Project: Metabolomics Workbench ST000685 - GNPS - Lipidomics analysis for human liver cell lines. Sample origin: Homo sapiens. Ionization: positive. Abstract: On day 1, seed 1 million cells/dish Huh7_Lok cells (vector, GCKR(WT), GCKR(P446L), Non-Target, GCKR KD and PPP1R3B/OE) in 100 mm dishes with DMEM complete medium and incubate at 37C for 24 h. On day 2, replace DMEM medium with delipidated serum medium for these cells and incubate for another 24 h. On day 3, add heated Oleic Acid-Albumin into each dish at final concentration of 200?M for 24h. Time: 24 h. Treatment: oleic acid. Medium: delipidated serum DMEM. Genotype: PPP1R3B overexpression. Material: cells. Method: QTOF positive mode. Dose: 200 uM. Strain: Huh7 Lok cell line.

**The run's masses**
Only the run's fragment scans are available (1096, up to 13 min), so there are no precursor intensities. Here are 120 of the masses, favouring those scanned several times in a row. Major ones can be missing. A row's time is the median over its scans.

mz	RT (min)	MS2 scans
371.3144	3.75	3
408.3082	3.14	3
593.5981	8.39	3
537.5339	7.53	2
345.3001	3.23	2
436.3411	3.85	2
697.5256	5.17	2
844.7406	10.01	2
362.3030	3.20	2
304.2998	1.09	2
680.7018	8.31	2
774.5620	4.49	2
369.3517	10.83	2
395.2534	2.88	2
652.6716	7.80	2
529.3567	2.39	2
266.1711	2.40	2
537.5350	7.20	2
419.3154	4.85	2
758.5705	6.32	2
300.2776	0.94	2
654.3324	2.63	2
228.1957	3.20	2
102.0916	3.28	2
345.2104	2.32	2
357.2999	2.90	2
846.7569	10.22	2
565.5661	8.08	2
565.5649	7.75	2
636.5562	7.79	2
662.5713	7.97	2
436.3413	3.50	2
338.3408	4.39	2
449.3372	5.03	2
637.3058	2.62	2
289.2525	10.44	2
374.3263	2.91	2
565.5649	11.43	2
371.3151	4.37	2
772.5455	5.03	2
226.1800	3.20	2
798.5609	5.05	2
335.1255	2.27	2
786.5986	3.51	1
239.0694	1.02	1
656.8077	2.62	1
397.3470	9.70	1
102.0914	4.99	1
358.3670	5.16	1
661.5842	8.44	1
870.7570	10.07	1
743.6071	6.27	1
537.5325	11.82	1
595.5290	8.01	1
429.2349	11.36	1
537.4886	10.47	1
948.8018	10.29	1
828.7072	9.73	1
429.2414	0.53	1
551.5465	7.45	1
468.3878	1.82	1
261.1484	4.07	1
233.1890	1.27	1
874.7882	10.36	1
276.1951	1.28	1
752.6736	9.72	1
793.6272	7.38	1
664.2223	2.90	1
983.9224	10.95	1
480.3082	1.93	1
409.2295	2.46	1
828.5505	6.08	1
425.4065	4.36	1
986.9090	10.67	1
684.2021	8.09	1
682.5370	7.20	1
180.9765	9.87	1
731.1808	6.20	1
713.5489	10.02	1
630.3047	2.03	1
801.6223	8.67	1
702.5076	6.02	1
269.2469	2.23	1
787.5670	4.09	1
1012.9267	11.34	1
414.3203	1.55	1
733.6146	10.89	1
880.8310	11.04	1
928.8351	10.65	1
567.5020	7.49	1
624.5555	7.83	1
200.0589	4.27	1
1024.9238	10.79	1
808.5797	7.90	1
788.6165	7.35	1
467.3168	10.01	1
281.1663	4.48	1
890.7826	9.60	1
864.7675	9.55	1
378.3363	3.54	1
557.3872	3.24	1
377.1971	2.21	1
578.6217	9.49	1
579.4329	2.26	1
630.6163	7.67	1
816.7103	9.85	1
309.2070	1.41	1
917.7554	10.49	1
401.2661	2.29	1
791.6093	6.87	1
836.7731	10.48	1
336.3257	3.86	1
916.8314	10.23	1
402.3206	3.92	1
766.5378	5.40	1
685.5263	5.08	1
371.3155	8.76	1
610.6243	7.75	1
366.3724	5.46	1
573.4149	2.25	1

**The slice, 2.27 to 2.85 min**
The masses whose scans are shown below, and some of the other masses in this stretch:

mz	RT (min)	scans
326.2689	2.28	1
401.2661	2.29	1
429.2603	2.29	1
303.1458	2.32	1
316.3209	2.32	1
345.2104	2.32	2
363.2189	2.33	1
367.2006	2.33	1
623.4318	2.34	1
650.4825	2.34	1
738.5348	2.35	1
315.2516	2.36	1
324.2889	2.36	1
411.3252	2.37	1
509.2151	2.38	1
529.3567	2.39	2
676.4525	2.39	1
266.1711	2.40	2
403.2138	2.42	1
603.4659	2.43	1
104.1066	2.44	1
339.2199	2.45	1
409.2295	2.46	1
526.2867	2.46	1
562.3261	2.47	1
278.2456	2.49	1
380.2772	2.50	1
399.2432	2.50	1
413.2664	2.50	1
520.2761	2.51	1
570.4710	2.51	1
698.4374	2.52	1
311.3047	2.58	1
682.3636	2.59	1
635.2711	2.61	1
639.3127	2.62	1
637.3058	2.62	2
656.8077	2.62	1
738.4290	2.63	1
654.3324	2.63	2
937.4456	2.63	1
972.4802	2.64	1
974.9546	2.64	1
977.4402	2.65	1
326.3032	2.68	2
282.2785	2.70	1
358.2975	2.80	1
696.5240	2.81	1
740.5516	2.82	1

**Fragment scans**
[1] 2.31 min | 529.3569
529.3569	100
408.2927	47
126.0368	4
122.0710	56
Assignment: Ion C30H49N4O2S+, likely [M]+ of C30H49N4O2S; structure open. Likely class: Diazines.
Possible structures for C30H49N4O2S [M]+ (probability):
  14% CCCCCCCCC=CCCCCCCCC(=O)OCCc1sc[n+](Cc2cnc(C)nc2N)c1C (in silico)
  86% not listed
Peak assignments:
  122.0710 C6H8N3+
  126.0368 C6H8NS+
  408.2927 C24H42NO2S+
  529.3569 C30H49N4O2S+ precursor

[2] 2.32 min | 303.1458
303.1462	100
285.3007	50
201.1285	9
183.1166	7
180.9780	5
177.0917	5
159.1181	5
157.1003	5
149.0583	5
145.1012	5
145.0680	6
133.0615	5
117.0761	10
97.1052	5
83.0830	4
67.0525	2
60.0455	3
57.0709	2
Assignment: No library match. No formula scored well. By mass alone: 157.1003 C12H13+, 145.1012 C11H13+.

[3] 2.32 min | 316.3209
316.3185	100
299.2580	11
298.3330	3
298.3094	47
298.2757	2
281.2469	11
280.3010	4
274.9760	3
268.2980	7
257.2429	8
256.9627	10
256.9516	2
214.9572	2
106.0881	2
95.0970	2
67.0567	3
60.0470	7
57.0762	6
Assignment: Ion C19H42NO2+, likely [M+H]+ of C19H41NO2; structure open.
Peak assignments:
  268.2980 C18H38N+ loss of CH4O2
  280.3010 C19H38N+ loss of 2 H2O
  298.3094 C19H40NO+ loss of H2O
  316.3185 C19H42NO2+ precursor

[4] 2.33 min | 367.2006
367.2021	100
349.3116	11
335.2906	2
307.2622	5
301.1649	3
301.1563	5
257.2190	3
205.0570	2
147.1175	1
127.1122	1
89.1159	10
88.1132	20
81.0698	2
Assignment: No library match. No formula scored well. By mass alone: 127.1122 C8H15O+, 81.0698 C6H9+.

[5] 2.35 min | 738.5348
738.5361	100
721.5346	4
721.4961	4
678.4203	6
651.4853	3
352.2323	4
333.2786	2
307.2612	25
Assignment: Ion formula probably C36H77NNaO12+. This ion alone may not settle the call.
Peak assignments:
  333.2786 C22H37O2+
  352.2323 C16H34NO7+
  738.5361 C36H77NNaO12+ precursor

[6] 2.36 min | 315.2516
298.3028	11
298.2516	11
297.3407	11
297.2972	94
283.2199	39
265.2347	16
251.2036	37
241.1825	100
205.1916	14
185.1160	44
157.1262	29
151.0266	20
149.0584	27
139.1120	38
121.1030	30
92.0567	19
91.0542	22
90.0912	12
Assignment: Ion formula probably C18H35O4+.

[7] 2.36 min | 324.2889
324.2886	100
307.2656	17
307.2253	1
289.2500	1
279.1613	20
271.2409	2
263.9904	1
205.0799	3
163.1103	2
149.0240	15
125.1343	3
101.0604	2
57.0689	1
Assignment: Ion formula probably C20H38NO2+. A better scan would help confirm this.

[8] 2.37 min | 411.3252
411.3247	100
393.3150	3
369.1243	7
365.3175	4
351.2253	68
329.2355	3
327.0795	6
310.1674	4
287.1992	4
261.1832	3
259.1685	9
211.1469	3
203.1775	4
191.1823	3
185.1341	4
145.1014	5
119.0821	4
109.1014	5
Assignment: Ion formula probably C28H43O2+.

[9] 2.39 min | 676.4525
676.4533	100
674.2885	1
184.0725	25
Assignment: Ion C35H67NO9P+, likely [M+H]+ of C35H66NO9P; structure open. Likely class: Glycerophospholipids.
Peak assignments:
  184.0725 C5H15NO4P+
  676.4533 C35H67NO9P+ precursor

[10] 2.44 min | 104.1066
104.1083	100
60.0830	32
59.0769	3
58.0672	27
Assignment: Ion formula C5H14NO+; adduct and structure open. A better scan would help confirm this.

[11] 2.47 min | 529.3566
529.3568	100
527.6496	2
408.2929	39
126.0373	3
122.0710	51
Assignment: Ion C30H49N4O2S+, likely [M]+ of C30H49N4O2S; structure open. Likely class: Diazines.
Possible structures for C30H49N4O2S [M]+ (probability):
  14% CCCCCCCCC=CCCCCCCCC(=O)OCCc1sc[n+](Cc2cnc(C)nc2N)c1C (in silico)
  86% not listed
Peak assignments:
  122.0710 C6H8N3+
  126.0373 C6H8NS+
  408.2929 C24H42NO2S+
  529.3568 C30H49N4O2S+ precursor

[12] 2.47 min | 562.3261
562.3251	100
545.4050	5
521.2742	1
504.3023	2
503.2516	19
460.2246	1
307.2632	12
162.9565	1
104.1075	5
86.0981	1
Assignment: Ion formula C26H54KNO7P+; adduct and structure open. Likely class: Glycerophospholipids.
Peak assignments:
  104.1075 C5H14NO+
  307.2632 C20H35O2+
  503.2516 C23H45KO7P+ loss of C3H9N
  562.3251 C26H54KNO7P+ precursor

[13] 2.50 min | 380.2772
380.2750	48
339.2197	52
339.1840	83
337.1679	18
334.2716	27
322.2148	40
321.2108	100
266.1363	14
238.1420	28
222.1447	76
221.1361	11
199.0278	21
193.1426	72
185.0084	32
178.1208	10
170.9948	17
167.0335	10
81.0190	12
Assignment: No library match. No formula scored well. Neutral losses: CH2O2 to 334.2716.

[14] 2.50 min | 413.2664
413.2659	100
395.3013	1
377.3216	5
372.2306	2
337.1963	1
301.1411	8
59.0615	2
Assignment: [M+Na]+ of C24H38O4; a weak lead is Diisooctyl phthalate, CC(C)CCCCCOC(=O)c1ccccc1C(=O)OCCCCCC(C)C or something close to it.

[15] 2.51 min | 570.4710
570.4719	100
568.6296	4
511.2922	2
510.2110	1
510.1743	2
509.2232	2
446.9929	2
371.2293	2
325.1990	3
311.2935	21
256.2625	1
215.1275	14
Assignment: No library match. Candidate ion formulas, none certain: C33H64NO6+ 0.14.

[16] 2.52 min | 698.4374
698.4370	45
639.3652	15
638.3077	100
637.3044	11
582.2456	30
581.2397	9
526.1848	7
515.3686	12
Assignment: Ion formula probably C35H66NNaO9P+. A better scan would help confirm this. Much of the strong signal is not assigned to this ion.

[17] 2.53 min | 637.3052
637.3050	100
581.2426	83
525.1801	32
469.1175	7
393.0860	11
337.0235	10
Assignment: Ion formula probably C33H51O8P2+. This ion alone may not settle the call.
Peak assignments:
  393.0860 C15H23O8P2+
  469.1175 C21H27O8P2+
  525.1801 C25H35O8P2+
  581.2426 C29H43O8P2+ loss of C4H8
  637.3050 C33H51O8P2+ precursor

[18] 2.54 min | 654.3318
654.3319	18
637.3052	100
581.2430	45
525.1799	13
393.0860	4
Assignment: Ion formula probably C33H54NO8P2+.
Possible structures for C33H50O8P2 [M+NH4]+ (probability):
  38% CC(C)(C)c1ccc(OP2(=O)OCC3(CO2)COP(=O)(Oc2ccc(C(C)(C)C)cc2C(C)(C)C)OC3)c(C(C)(C)C)c1
  62% not listed
Peak assignments:
  525.1799 C25H35O8P2+
  581.2430 C29H43O8P2+ loss of C4H11N
  637.3052 C33H51O8P2+ loss of NH3
  654.3319 C33H54NO8P2+ precursor

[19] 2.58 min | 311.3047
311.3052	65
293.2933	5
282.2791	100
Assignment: Ion formula probably C19H39N2O+.
Peak assignments:
  282.2791 C18H36NO+ loss of CH3N
  293.2933 C19H37N2+ loss of H2O
  311.3052 C19H39N2O+ precursor

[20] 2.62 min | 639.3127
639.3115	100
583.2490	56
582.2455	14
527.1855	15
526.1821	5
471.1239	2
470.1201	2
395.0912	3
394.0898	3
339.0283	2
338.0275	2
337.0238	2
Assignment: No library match. Candidate ion formulas, none certain: C34H48NaO10+ 0.18. Neutral losses: C4H8 to 583.2490.

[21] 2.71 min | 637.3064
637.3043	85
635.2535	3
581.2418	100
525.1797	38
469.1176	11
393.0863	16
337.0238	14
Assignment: Ion formula probably C33H51O8P2+. This ion alone may not settle the call.
Peak assignments:
  393.0863 C15H23O8P2+
  469.1176 C21H27O8P2+
  525.1797 C25H35O8P2+
  581.2418 C29H43O8P2+ loss of C4H8
  637.3043 C33H51O8P2+ precursor

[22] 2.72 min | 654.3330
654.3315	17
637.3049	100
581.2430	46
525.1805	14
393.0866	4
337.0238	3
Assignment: Tentatively CC(C)(C)c1ccc(OP2(=O)OCC3(CO2)COP(=O)(Oc2ccc(C(C)(C)C)cc2C(C)(C)C)OC3)c(C(C)(C)C)c1 (C33H50O8P2, [M+NH4]+).
Possible structures for C33H50O8P2 [M+NH4]+ (probability):
  63% CC(C)(C)c1ccc(OP2(=O)OCC3(CO2)COP(=O)(Oc2ccc(C(C)(C)C)cc2C(C)(C)C)OC3)c(C(C)(C)C)c1
  37% not listed
Peak assignments:
  393.0866 C15H23O8P2+
  525.1805 C25H35O8P2+
  581.2430 C29H43O8P2+ loss of C4H11N
  637.3049 C33H51O8P2+ loss of NH3
  654.3315 C33H54NO8P2+ precursor

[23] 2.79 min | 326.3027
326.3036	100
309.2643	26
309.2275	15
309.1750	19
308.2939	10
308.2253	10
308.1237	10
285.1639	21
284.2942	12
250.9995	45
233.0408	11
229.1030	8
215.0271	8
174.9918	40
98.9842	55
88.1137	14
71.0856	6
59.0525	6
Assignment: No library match. No formula scored well. By mass alone: 71.0856 C5H11+.

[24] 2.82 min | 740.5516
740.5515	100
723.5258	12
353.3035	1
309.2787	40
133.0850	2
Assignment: Ion C38H78NO12+, likely [M+NH4]+ of C38H74O12; structure open. Likely class: Fatty Acyls.
Possible structures for C38H74O12 [M+NH4]+ (probability):
  19% CCCCCCCCC=CCCCCCCCC(=O)OCCOCCOCCOCCOCCOCCOCCOCCOCCOCCO (in silico)
  81% not listed
Peak assignments:
  309.2787 C20H37O2+
  723.5258 C38H75O12+ loss of NH3
  740.5515 C38H78NO12+ precursor

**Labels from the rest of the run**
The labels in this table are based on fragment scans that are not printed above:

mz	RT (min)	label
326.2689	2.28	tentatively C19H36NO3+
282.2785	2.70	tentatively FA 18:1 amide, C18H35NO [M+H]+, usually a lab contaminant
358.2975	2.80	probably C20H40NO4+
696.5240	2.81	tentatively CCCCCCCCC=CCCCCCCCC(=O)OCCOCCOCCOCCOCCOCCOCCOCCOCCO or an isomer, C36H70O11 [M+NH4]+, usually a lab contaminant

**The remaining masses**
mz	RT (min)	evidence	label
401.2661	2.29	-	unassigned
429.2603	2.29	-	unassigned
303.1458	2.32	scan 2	unassigned
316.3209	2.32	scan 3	probably C19H41NO2 [M+H]+
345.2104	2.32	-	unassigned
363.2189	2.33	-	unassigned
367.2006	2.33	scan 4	unassigned
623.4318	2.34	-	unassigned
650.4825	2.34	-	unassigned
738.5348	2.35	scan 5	tentatively C36H77NNaO12+
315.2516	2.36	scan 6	tentatively C18H35O4+
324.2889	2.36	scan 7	tentatively C20H38NO2+
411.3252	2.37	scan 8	tentatively C28H43O2+
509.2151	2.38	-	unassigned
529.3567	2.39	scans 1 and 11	probably C30H49N4O2S [M]+
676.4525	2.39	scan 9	probably C35H66NO9P [M+H]+
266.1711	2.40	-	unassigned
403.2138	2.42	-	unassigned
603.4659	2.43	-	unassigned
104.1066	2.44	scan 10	probably C5H14NO+
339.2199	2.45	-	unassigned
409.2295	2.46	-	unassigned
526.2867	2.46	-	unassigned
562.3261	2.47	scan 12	C26H54KNO7P+
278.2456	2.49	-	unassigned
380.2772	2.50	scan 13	unassigned
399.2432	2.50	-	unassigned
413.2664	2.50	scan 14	tentatively Diisooctyl phthalate or an isomer, C24H38O4 [M+Na]+, usually a lab contaminant
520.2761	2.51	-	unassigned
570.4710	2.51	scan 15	unassigned
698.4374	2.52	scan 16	tentatively C35H66NNaO9P+ (the spectrum may be mixed)
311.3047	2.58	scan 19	tentatively C19H39N2O+
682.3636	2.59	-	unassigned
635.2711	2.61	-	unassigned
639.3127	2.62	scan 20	unassigned
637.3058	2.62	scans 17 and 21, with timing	probably [M+H]+ of the molecule that gives 654.3324 (C33H50O8P2), usually a lab contaminant
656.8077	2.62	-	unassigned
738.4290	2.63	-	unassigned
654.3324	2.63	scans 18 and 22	tentatively CC(C)(C)c1ccc(OP2(=O)OCC3(CO2)COP(=O)(Oc2ccc(C(C)(C)C)cc2C(C)(C)C)OC3)c(C(C)(C)C)c1, C33H50O8P2 [M+NH4]+, usually a lab contaminant
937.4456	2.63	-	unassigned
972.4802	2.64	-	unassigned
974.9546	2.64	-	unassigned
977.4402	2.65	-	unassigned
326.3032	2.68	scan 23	unassigned
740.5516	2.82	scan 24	probably C38H74O12 [M+NH4]+, in a PEG-type series, so probably a contaminant

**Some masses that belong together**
- At 2.63 min, 2 masses probably come from one molecule, tentatively CC(C)(C)c1ccc(OP2(=O)OCC3(CO2)COP(=O)(Oc2ccc(C(C)(C)C)cc2C(C)(C)C)OC3)c(C(C)(C)C)c1 (C33H50O8P2), usually a lab contaminant: 654.3324 [M+NH4]+ and 637.3058 [M+H]+.